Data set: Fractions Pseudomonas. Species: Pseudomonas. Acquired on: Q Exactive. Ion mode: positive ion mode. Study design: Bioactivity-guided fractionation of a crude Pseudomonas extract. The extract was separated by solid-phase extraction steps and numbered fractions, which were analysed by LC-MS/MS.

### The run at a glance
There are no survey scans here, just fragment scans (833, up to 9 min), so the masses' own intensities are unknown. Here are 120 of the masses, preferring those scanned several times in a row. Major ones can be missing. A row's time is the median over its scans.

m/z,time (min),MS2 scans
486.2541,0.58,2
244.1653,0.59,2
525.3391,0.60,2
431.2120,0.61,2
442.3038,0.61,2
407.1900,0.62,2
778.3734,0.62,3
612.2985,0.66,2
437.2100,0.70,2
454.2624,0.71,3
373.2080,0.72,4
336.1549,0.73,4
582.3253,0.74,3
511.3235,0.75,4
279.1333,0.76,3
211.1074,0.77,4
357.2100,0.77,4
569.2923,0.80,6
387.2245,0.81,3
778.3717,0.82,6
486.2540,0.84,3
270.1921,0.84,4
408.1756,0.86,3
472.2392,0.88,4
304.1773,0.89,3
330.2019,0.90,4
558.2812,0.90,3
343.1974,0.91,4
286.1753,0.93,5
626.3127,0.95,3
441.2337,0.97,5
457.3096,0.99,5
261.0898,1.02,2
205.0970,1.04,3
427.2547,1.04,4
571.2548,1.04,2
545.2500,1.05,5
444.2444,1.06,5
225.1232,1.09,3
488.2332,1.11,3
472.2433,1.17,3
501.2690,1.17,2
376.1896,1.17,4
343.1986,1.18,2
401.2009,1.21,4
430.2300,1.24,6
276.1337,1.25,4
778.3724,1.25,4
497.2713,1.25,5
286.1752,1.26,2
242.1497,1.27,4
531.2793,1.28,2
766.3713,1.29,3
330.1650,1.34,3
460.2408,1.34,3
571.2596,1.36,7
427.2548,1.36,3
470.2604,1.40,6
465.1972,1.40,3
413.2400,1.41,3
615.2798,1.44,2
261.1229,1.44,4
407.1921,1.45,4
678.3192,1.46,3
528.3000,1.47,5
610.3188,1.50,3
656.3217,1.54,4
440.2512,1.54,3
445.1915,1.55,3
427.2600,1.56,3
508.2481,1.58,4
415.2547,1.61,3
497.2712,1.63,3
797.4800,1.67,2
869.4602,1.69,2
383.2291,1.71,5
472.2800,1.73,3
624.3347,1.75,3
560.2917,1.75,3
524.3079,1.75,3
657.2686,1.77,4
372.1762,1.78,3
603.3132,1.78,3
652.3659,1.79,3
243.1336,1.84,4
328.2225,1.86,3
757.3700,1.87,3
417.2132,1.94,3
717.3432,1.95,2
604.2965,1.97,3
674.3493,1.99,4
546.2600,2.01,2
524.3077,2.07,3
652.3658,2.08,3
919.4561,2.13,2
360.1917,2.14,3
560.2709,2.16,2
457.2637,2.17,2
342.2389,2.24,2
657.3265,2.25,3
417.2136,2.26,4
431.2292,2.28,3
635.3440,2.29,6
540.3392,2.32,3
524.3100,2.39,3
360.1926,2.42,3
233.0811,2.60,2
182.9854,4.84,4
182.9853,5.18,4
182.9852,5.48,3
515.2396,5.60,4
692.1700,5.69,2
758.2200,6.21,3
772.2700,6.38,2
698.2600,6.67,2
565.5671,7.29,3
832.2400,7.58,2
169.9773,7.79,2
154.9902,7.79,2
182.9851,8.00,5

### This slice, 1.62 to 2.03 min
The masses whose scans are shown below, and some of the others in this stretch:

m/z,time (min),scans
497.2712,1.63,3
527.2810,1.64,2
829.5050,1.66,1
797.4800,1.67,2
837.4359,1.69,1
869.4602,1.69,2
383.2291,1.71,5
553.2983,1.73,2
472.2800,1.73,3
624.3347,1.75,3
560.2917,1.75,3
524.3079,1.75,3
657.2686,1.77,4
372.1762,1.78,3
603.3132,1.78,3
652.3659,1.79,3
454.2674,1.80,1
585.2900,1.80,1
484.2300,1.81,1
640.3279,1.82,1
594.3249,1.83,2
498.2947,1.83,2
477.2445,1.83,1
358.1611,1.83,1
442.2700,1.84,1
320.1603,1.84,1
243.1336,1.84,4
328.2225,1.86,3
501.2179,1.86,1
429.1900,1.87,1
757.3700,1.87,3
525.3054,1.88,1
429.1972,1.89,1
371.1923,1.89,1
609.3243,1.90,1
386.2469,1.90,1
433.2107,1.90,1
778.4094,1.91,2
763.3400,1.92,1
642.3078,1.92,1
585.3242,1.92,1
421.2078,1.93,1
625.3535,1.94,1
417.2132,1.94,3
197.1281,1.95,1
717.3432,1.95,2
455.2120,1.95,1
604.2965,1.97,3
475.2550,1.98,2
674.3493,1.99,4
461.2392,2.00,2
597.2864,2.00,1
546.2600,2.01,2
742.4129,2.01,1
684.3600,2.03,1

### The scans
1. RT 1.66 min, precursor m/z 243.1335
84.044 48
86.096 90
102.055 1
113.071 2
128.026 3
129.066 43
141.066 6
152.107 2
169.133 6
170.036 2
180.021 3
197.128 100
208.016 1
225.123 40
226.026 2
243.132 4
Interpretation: Ion formula C11H19N2O4+; adduct and structure open. Class: Carboxylic acids and derivatives. Possibly formed in the source.
Annotated peaks:
- 84.044 = C4H6NO+ (C7H13NO3 lost)
- 86.096 = C5H12N+ (C6H7NO4 lost)
- 129.066 = C5H9N2O2+ (C6H10O2 lost)
- 141.066 = C6H9N2O2+ (C5H10O2 lost)
- 169.133 = C9H17N2O+ (C2H2O3 lost)
- 197.128 = C10H17N2O2+ (CH2O2 lost)
- 225.123 = C11H17N2O3+ (H2O lost)
- 243.132 = precursor

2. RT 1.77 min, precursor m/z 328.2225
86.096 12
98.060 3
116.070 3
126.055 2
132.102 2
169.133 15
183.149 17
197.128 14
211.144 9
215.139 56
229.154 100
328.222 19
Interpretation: Likely formula C16H29N3O4 ([M+H]+, ion C16H30N3O4+).
Annotated peaks:
- 86.096 = C5H12N+
- 169.133 = C9H17N2O+ (C7H13NO3 lost)
- 183.149 = C10H19N2O+ (C6H11NO3 lost)
- 197.128 = C10H17N2O2+ (C6H13NO2 lost)
- 211.144 = C11H19N2O2+ (C5H11NO2 lost)
- 215.139 = C10H19N2O3+ (C6H11NO lost)
- 229.154 = C11H21N2O3+ (C5H9NO lost)
- 328.222 = precursor
Ranked candidates for C16H29N3O4 [M+H]+:
- Ile-Pro-Val, CCC(C)C(N)C(=O)N1CCCC1C(=O)NC(C(=O)O)C(C)C, p=28%
- Leu-Pro-Val, CC(C)CC(N)C(=O)N1CCCC1C(=O)NC(C(=O)O)C(C)C, p=14%
- Diprotin B, CC(C)CC(NC(=O)C1CCCN1C(=O)C(N)C(C)C)C(=O)O, p=8%
- CCC(C)C(NC(=O)C1CCCN1C(=O)C(N)C(C)C)C(=O)O, p=6%
- none of these, p=44%

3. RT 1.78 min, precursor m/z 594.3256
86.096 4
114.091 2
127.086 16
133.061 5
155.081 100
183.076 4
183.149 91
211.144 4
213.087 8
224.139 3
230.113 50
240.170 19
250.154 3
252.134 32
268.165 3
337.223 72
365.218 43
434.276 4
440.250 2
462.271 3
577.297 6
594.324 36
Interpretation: Tentatively CCC(C)C(NC(=O)C1CCCN1C(=O)CNC(=O)C1CCCN1)C(=O)N1CCCC1C(=O)NC(CC(N)=O)C(=O)O or a related isomer (C27H43N7O8, [M+H]+).
Annotated peaks:
- 86.096 = C5H12N+
- 127.086 = C6H11N2O+
- 133.061 = C4H9N2O3+
- 155.081 = C7H11N2O2+
- 183.076 = C8H11N2O3+
- 183.149 = C10H19N2O+
- 211.144 = C11H19N2O2+
- 240.170 = C12H22N3O2+
- 252.134 = C12H18N3O3+
- 577.297 = C27H41N6O8+ (NH3 lost)
- 594.324 = precursor

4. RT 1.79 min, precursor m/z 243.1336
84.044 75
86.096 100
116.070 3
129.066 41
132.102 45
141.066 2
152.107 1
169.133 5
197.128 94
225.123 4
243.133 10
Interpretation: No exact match. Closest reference: Pyroglutamylvaline, CC(C)C(NC(=O)C1CCC(=O)N1)C(=O)O ([M+H]+ 229.1183), shifted by +14.0157 (+CH2). Likely C11H18N2O4, observed as [M+H]+. Probably one more CH2 (methylated form or homolog); the site is not known. The formula is firmer than the structure.
Annotated peaks:
- 84.044 = C4H6NO+ (C7H13NO3 lost)
- 86.096 = C5H12N+ (C6H7NO4 lost)
- 116.070 = C5H10NO2+ (C6H9NO2 lost)
- 129.066 = C5H9N2O2+ (C6H10O2 lost)
- 132.102 = C6H14NO2+ (C5H5NO2 lost)
- 152.107 = C9H14NO+ (C2H5NO3 lost)
- 169.133 = C9H17N2O+ (C2H2O3 lost)
- 197.128 = C10H17N2O2+ (CH2O2 lost)
- 225.123 = C11H17N2O3+ (H2O lost)
- 243.133 = precursor

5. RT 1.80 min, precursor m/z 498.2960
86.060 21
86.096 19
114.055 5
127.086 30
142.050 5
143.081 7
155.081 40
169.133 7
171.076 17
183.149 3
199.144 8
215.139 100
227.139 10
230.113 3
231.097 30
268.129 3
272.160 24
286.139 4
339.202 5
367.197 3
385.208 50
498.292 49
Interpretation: Likely formula C23H39N5O7 ([M+H]+, ion C23H40N5O7+). This scan alone may not settle the call.
Annotated peaks:
- 86.060 = C4H8NO+
- 86.096 = C5H12N+
- 114.055 = C5H8NO2+
- 127.086 = C6H11N2O+
- 142.050 = C6H8NO3+
- 143.081 = C6H11N2O2+
- 155.081 = C7H11N2O2+
- 169.133 = C9H17N2O+
- 171.076 = C7H11N2O3+
- 199.144 = C10H19N2O2+
- 215.139 = C10H19N2O3+
- 227.139 = C11H19N2O3+
- 231.097 = C9H15N2O5+
- 272.160 = C12H22N3O4+
- 286.139 = C12H20N3O5+
- 339.202 = C16H27N4O4+ (C7H13NO3 lost)
- 385.208 = C17H29N4O6+ (C6H11NO lost)
- 498.292 = precursor

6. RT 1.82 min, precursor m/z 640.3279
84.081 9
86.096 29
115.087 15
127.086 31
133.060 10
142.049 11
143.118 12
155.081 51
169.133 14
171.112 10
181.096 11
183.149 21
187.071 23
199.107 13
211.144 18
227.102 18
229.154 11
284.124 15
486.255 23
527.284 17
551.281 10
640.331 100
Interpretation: Small ions: 115.087 C5H11N2O+, 86.096 C5H12N+, 84.081 C5H10N+.

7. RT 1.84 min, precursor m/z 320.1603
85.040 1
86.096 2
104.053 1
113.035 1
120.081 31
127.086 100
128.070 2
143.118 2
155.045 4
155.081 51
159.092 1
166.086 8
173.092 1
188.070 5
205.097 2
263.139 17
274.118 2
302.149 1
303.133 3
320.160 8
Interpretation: [M+H]+ of C16H21N3O4; probably Gly-Pro-Phe, NCC(=O)N1CCCC1C(=O)NC(Cc1ccccc1)C(=O)O or a near isomer. Class: Polypeptides.
Annotated peaks:
- 120.081 = C8H10N+
- 127.086 = C6H11N2O+ (C10H11NO3 lost)
- 155.045 = C6H7N2O3+ (C10H15NO lost)
- 155.081 = C7H11N2O2+ (C9H11NO2 lost)
- 166.086 = C9H12NO2+ (C7H10N2O2 lost)
- 188.070 = C11H10NO2+ (C5H12N2O2 lost)
- 263.139 = C14H19N2O3+ (C2H3NO lost)
- 320.160 = precursor

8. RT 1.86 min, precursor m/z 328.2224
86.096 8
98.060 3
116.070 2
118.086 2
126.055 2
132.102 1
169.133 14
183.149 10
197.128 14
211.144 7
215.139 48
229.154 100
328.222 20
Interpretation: Likely formula C16H29N3O4 ([M+H]+, ion C16H30N3O4+).
Annotated peaks:
- 86.096 = C5H12N+
- 169.133 = C9H17N2O+ (C7H13NO3 lost)
- 183.149 = C10H19N2O+ (C6H11NO3 lost)
- 197.128 = C10H17N2O2+ (C6H13NO2 lost)
- 211.144 = C11H19N2O2+ (C5H11NO2 lost)
- 215.139 = C10H19N2O3+ (C6H11NO lost)
- 229.154 = C11H21N2O3+ (C5H9NO lost)
- 328.222 = precursor
Ranked candidates for C16H29N3O4 [M+H]+:
- Ile-Pro-Val, CCC(C)C(N)C(=O)N1CCCC1C(=O)NC(C(=O)O)C(C)C, p=28%
- Leu-Pro-Val, CC(C)CC(N)C(=O)N1CCCC1C(=O)NC(C(=O)O)C(C)C, p=14%
- Diprotin B, CC(C)CC(NC(=O)C1CCCN1C(=O)C(N)C(C)C)C(=O)O, p=8%
- CCC(C)C(NC(=O)C1CCCN1C(=O)C(N)C(C)C)C(=O)O, p=6%
- none of these, p=44%

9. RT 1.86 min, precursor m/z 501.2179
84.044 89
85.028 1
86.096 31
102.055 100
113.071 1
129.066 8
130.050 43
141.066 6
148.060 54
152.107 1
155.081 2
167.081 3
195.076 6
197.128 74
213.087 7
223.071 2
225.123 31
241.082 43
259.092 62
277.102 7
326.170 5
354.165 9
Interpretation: Likely formula C21H32N4O10 ([M+H]+, ion C21H33N4O10+).
Annotated peaks:
- 84.044 = C4H6NO+
- 86.096 = C5H12N+
- 102.055 = C4H8NO2+
- 129.066 = C5H9N2O2+
- 130.050 = C5H8NO3+
- 141.066 = C6H9N2O2+
- 148.060 = C5H10NO4+
- 195.076 = C9H11N2O3+
- 197.128 = C10H17N2O2+
- 213.087 = C9H13N2O4+
- 225.123 = C11H17N2O3+
- 241.082 = C10H13N2O5+
- 259.092 = C10H15N2O6+
- 277.102 = C10H17N2O7+
- 326.170 = C15H24N3O5+ (C6H9NO5 lost)
- 354.165 = C16H24N3O6+ (C5H9NO4 lost)
Ranked candidates for C21H32N4O10 [M+H]+:
- CC(C)CC(NC(=O)C1CCC(=O)N1)C(=O)NC(CCC(=O)O)C(=O)NC(CCC(=O)O)C(=O)O (in silico), p=13%
- CCC(C)C(NC(=O)C1CCC(=O)N1)C(=O)NC(CCC(=O)O)C(=O)NC(CCC(=O)O)C(=O)O (in silico), p=5%
- none of these, p=82%

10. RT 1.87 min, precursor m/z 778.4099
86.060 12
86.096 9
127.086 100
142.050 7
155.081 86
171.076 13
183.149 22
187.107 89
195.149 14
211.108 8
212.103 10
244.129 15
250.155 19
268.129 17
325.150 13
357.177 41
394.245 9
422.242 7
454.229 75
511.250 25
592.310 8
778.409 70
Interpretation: Likely formula C35H55N9O11 ([M+H]+, ion C35H56N9O11+). Class: Polypeptides. This scan alone may not settle the call.
Annotated peaks:
- 86.060 = C4H8NO+
- 86.096 = C5H12N+
- 127.086 = C6H11N2O+
- 142.050 = C6H8NO3+
- 155.081 = C7H11N2O2+
- 171.076 = C7H11N2O3+
- 183.149 = C10H19N2O+
- 187.107 = C8H15N2O3+
- 195.149 = C11H19N2O+
- 211.108 = C10H15N2O3+
- 212.103 = C9H14N3O3+
- 250.155 = C13H20N3O2+
- 778.409 = precursor

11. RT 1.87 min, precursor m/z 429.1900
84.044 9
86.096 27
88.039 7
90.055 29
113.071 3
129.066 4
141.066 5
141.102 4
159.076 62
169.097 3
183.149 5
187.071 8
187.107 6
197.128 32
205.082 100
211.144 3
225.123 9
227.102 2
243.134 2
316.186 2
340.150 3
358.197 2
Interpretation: Small ions: 90.055 C3H8NO2+, 88.039 C3H6NO2+, 86.096 C5H12N+, 84.044 C4H6NO+.

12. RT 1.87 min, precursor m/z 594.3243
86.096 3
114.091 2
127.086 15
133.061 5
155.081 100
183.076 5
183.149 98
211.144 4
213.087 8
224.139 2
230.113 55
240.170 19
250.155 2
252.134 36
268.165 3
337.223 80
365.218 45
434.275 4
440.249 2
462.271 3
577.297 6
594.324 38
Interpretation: Tentatively CCC(C)C(NC(=O)C1CCCN1C(=O)CNC(=O)C1CCCN1)C(=O)N1CCCC1C(=O)NC(CC(N)=O)C(=O)O or a related isomer (C27H43N7O8, [M+H]+).
Annotated peaks:
- 127.086 = C6H11N2O+
- 133.061 = C4H9N2O3+
- 155.081 = C7H11N2O2+
- 183.076 = C8H11N2O3+
- 183.149 = C10H19N2O+
- 211.144 = C11H19N2O2+
- 240.170 = C12H22N3O2+
- 252.134 = C12H18N3O3+
- 577.297 = C27H41N6O8+ (NH3 lost)
- 594.324 = precursor

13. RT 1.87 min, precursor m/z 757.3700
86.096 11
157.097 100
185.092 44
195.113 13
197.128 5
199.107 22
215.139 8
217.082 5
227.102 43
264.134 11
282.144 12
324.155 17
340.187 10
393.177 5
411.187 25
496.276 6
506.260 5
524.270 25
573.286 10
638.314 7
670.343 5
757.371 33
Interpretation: Likely formula C32H52N8O13 ([M+H]+, ion C32H53N8O13+).
Annotated peaks:
- 86.096 = C5H12N+
- 157.097 = C7H13N2O2+
- 185.092 = C8H13N2O3+
- 195.113 = C10H15N2O2+
- 197.128 = C10H17N2O2+
- 199.107 = C9H15N2O3+
- 215.139 = C10H19N2O3+
- 264.134 = C13H18N3O3+
- 638.314 = C28H44N7O10+ (C4H9NO3 lost)
- 670.343 = C29H48N7O11+ (C3H5NO2 lost)
- 757.371 = precursor

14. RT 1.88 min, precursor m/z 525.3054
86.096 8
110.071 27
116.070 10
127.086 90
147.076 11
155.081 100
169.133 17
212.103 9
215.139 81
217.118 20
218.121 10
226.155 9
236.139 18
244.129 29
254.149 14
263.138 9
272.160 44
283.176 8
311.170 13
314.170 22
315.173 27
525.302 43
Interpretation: Small ions: 116.070 C5H10NO2+, 86.096 C5H12N+.

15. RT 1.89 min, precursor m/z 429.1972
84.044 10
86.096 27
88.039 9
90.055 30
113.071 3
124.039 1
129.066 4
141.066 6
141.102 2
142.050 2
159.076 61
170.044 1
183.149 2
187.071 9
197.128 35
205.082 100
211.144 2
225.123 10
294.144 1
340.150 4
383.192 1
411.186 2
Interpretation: Likely formula C18H28N4O8 ([M+H]+, ion C18H29N4O8+).
Annotated peaks:
- 84.044 = C4H6NO+
- 86.096 = C5H12N+
- 88.039 = C3H6NO2+
- 90.055 = C3H8NO2+
- 141.066 = C6H9N2O2+
- 159.076 = C6H11N2O3+
- 187.071 = C7H11N2O4+
- 197.128 = C10H17N2O2+
- 205.082 = C7H13N2O5+
- 225.123 = C11H17N2O3+

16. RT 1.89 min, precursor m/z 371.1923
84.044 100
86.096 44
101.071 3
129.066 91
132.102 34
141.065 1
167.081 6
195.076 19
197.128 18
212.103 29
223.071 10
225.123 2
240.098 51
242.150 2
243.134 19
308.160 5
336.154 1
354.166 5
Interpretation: Likely formula C16H26N4O6 ([M+H]+, ion C16H27N4O6+).
Annotated peaks:
- 84.044 = C4H6NO+
- 86.096 = C5H12N+
- 129.066 = C5H9N2O2+
- 132.102 = C6H14NO2+
- 167.081 = C8H11N2O2+
- 195.076 = C9H11N2O3+ (C7H16N2O3 lost)
- 197.128 = C10H17N2O2+ (C6H10N2O4 lost)
- 212.103 = C9H14N3O3+ (C7H13NO3 lost)
- 223.071 = C10H11N2O4+ (C6H16N2O2 lost)
- 240.098 = C10H14N3O4+ (C6H13NO2 lost)
- 243.134 = C11H19N2O4+ (C5H8N2O2 lost)
- 308.160 = C15H22N3O4+ (CH5NO2 lost)
- 354.166 = C16H24N3O6+ (NH3 lost)
Ranked candidates for C16H26N4O6 [M+H]+:
- CC(C)CC(NC(=O)C(CCC(N)=O)NC(=O)C1CCC(=O)N1)C(=O)O (in silico), p=9%
- CCC(C)C(NC(=O)C(CCC(N)=O)NC(=O)C1CCC(=O)N1)C(=O)O (in silico), p=3%
- none of these, p=88%

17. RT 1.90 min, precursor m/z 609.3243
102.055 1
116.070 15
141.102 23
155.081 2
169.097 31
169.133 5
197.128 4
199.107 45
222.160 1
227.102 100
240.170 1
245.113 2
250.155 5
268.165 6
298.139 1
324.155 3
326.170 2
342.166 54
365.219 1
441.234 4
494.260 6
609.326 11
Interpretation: Tentative composition C28H45N6O9+.
Annotated peaks:
- 116.070 = C5H10NO2+
- 141.102 = C7H13N2O+
- 169.097 = C8H13N2O2+
- 169.133 = C9H17N2O+
- 197.128 = C10H17N2O2+
- 199.107 = C9H15N2O3+
- 250.155 = C13H20N3O2+
- 268.165 = C13H22N3O3+
- 342.166 = C15H24N3O6+
- 494.260 = C23H36N5O7+ (C5H9NO2 lost)
- 609.326 = precursor

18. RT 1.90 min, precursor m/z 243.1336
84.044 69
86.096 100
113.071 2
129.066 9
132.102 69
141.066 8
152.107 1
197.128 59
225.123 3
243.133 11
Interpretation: Ion formula C11H19N2O4+; adduct and structure open.
Annotated peaks:
- 84.044 = C4H6NO+ (C7H13NO3 lost)
- 86.096 = C5H12N+ (C6H7NO4 lost)
- 129.066 = C5H9N2O2+ (C6H10O2 lost)
- 132.102 = C6H14NO2+ (C5H5NO2 lost)
- 141.066 = C6H9N2O2+ (C5H10O2 lost)
- 197.128 = C10H17N2O2+ (CH2O2 lost)
- 243.133 = precursor

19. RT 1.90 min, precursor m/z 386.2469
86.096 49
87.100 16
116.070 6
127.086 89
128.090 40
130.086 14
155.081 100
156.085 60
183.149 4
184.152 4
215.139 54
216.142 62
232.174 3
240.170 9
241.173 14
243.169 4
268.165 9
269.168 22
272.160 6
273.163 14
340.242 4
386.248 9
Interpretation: Small ions: 116.070 C5H10NO2+, 86.096 C5H12N+. Candidate ion formulas, none certain: C19H36N3O3S+ 0.46.

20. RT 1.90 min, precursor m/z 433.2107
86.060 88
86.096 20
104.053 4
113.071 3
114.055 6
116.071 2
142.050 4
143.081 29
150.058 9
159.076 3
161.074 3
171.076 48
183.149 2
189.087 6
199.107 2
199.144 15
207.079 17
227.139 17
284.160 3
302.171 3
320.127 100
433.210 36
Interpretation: Likely formula C18H32N4O6S ([M+H]+, ion C18H33N4O6S+).
Annotated peaks:
- 86.060 = C4H8NO+
- 86.096 = C5H12N+
- 104.053 = C4H10NS+
- 114.055 = C5H8NO2+
- 142.050 = C6H8NO3+
- 143.081 = C6H11N2O2+
- 150.058 = C5H12NO2S+
- 171.076 = C7H11N2O3+
- 189.087 = C7H13N2O4+
- 199.144 = C10H19N2O2+
- 227.139 = C11H19N2O3+
- 320.127 = C12H22N3O5S+ (C6H11NO lost)
- 433.210 = precursor

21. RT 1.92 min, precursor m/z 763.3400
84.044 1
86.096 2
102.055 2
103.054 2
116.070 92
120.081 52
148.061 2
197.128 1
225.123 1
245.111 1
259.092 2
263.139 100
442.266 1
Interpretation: Small ions: 120.081 C8H10N+, 116.070 C5H10NO2+.

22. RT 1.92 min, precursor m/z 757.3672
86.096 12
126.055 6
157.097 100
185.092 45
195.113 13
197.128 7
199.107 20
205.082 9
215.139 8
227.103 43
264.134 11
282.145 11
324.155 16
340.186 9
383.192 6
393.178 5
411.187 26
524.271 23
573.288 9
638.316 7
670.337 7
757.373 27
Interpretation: Likely formula C32H52N8O13 ([M+H]+, ion C32H53N8O13+).
Annotated peaks:
- 86.096 = C5H12N+
- 126.055 = C6H8NO2+
- 157.097 = C7H13N2O2+
- 185.092 = C8H13N2O3+
- 195.113 = C10H15N2O2+
- 197.128 = C10H17N2O2+
- 199.107 = C9H15N2O3+
- 215.139 = C10H19N2O3+
- 264.134 = C13H18N3O3+
- 638.316 = C28H44N7O10+ (C4H9NO3 lost)
- 670.337 = C29H48N7O11+ (C3H5NO2 lost)
- 757.373 = precursor

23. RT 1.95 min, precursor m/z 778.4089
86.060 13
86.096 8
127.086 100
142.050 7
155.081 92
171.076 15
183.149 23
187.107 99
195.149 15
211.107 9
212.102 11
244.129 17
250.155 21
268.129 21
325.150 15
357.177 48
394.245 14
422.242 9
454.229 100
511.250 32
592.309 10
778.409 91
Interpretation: Likely formula C35H55N9O11 ([M+H]+, ion C35H56N9O11+). Class: Polypeptides.
Annotated peaks:
- 86.060 = C4H8NO+
- 86.096 = C5H12N+
- 127.086 = C6H11N2O+
- 142.050 = C6H8NO3+
- 155.081 = C7H11N2O2+
- 171.076 = C7H11N2O3+
- 183.149 = C10H19N2O+
- 187.107 = C8H15N2O3+
- 195.149 = C11H19N2O+
- 211.107 = C10H15N2O3+
- 212.102 = C9H14N3O3+
- 250.155 = C13H20N3O2+
- 778.409 = precursor
Ranked candidates for C35H55N9O11 [M+H]+:
- CC(C)CC(NC(=O)C1CCCN1C(=O)CN)C(=O)NCC(=O)N1CCCC1C(=O)N1CC(O)CC1C(=O)NCC(=O)N1CCCC1C(=O)NC(C)C(=O)O (in silico), p=11%
- none of these, p=89%

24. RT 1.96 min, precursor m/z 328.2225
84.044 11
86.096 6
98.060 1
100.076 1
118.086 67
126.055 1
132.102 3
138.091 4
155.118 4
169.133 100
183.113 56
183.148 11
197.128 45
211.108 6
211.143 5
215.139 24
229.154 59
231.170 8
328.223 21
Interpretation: Likely formula C16H29N3O4 ([M+H]+, ion C16H30N3O4+).
Annotated peaks:
- 84.044 = C4H6NO+
- 86.096 = C5H12N+
- 118.086 = C5H12NO2+
- 138.091 = C8H12NO+ (C8H18N2O3 lost)
- 155.118 = C8H15N2O+ (C8H15NO3 lost)
- 169.133 = C9H17N2O+ (C7H13NO3 lost)
- 183.113 = C9H15N2O2+ (C7H15NO2 lost)
- 183.148 = C10H19N2O+ (C6H11NO3 lost)
- 197.128 = C10H17N2O2+ (C6H13NO2 lost)
- 211.108 = C10H15N2O3+ (C6H15NO lost)
- 211.143 = C11H19N2O2+ (C5H11NO2 lost)
- 215.139 = C10H19N2O3+ (C6H11NO lost)
- 229.154 = C11H21N2O3+ (C5H9NO lost)
- 231.170 = C11H23N2O3+ (C5H7NO lost)
- 328.223 = precursor
Ranked candidates for C16H29N3O4 [M+H]+:
- CCC(C)C(NC(=O)C1CCCN1C(=O)C(N)C(C)C)C(=O)O, p=29%
- Diprotin B, CC(C)CC(NC(=O)C1CCCN1C(=O)C(N)C(C)C)C(=O)O, p=26%
- Ile-Pro-Val, CCC(C)C(N)C(=O)N1CCCC1C(=O)NC(C(=O)O)C(C)C, p=5%
- none of these, p=40%

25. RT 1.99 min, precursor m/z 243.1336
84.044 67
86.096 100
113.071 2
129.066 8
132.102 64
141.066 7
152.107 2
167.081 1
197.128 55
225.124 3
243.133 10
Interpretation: Ion formula C11H19N2O4+; adduct and structure open. Class: Carboxylic acids and derivatives.
Annotated peaks:
- 84.044 = C4H6NO+ (C7H13NO3 lost)
- 86.096 = C5H12N+ (C6H7NO4 lost)
- 129.066 = C5H9N2O2+ (C6H10O2 lost)
- 132.102 = C6H14NO2+ (C5H5NO2 lost)
- 141.066 = C6H9N2O2+ (C5H10O2 lost)
- 197.128 = C10H17N2O2+ (CH2O2 lost)
- 243.133 = precursor

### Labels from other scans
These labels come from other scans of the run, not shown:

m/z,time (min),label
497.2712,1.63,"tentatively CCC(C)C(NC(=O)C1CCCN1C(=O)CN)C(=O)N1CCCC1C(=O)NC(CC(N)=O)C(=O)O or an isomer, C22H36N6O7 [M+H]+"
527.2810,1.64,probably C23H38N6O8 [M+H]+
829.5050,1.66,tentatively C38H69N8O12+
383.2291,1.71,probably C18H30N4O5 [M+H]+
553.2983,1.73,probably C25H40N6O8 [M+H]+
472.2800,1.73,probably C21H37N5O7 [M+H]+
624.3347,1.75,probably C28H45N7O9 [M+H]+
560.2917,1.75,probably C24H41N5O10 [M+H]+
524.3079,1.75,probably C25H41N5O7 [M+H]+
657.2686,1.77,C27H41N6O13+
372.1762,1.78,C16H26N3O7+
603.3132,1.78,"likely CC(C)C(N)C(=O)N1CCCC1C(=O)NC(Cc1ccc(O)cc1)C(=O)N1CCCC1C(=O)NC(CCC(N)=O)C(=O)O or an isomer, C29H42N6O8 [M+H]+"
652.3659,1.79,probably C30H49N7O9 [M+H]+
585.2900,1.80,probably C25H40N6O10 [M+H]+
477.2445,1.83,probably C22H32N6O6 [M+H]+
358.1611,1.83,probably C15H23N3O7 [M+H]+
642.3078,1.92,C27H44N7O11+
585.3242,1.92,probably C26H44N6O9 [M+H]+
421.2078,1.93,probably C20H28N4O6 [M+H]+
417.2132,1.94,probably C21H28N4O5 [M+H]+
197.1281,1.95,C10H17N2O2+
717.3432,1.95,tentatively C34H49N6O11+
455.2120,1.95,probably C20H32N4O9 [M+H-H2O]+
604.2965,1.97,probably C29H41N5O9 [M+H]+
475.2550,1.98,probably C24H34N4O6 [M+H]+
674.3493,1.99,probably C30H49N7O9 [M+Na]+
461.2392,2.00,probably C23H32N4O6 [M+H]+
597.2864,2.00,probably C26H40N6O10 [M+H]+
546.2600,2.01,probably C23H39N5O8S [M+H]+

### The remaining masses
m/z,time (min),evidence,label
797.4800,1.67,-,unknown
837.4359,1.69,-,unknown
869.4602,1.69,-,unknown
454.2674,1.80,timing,probably [M+H-H2O]+ of the molecule that gives 472.2800 (C21H37N5O7)
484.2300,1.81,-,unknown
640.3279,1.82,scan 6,unknown
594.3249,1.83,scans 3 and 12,"tentatively CCC(C)C(NC(=O)C1CCCN1C(=O)CNC(=O)C1CCCN1)C(=O)N1CCCC1C(=O)NC(CC(N)=O)C(=O)O or an isomer, C27H43N7O8 [M+H]+"
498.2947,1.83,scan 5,probably C23H39N5O7 [M+H]+
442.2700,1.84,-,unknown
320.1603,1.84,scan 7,"likely Gly-Pro-Phe or an isomer, C16H21N3O4 [M+H]+"
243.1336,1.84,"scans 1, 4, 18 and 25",probably C11H18N2O4 [M+H]+
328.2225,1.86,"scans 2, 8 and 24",probably C16H29N3O4 [M+H]+
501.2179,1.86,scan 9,probably C21H32N4O10 [M+H]+
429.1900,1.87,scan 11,unknown
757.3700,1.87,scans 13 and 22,probably C32H52N8O13 [M+H]+
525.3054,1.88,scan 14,unknown
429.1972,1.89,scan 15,probably C18H28N4O8 [M+H]+
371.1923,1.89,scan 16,probably C16H26N4O6 [M+H]+
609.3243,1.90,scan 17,tentatively C28H45N6O9+
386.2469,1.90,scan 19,unknown
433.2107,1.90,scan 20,probably C18H32N4O6S [M+H]+
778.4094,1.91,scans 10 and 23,probably C35H55N9O11 [M+H]+
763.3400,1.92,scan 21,unknown
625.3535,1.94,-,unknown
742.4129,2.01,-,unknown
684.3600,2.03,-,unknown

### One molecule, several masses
- At 1.73 min, 2 masses probably come from one molecule, C21H37N5O7: 472.2800 [M+H]+ and 454.2674 [M+H-H2O]+.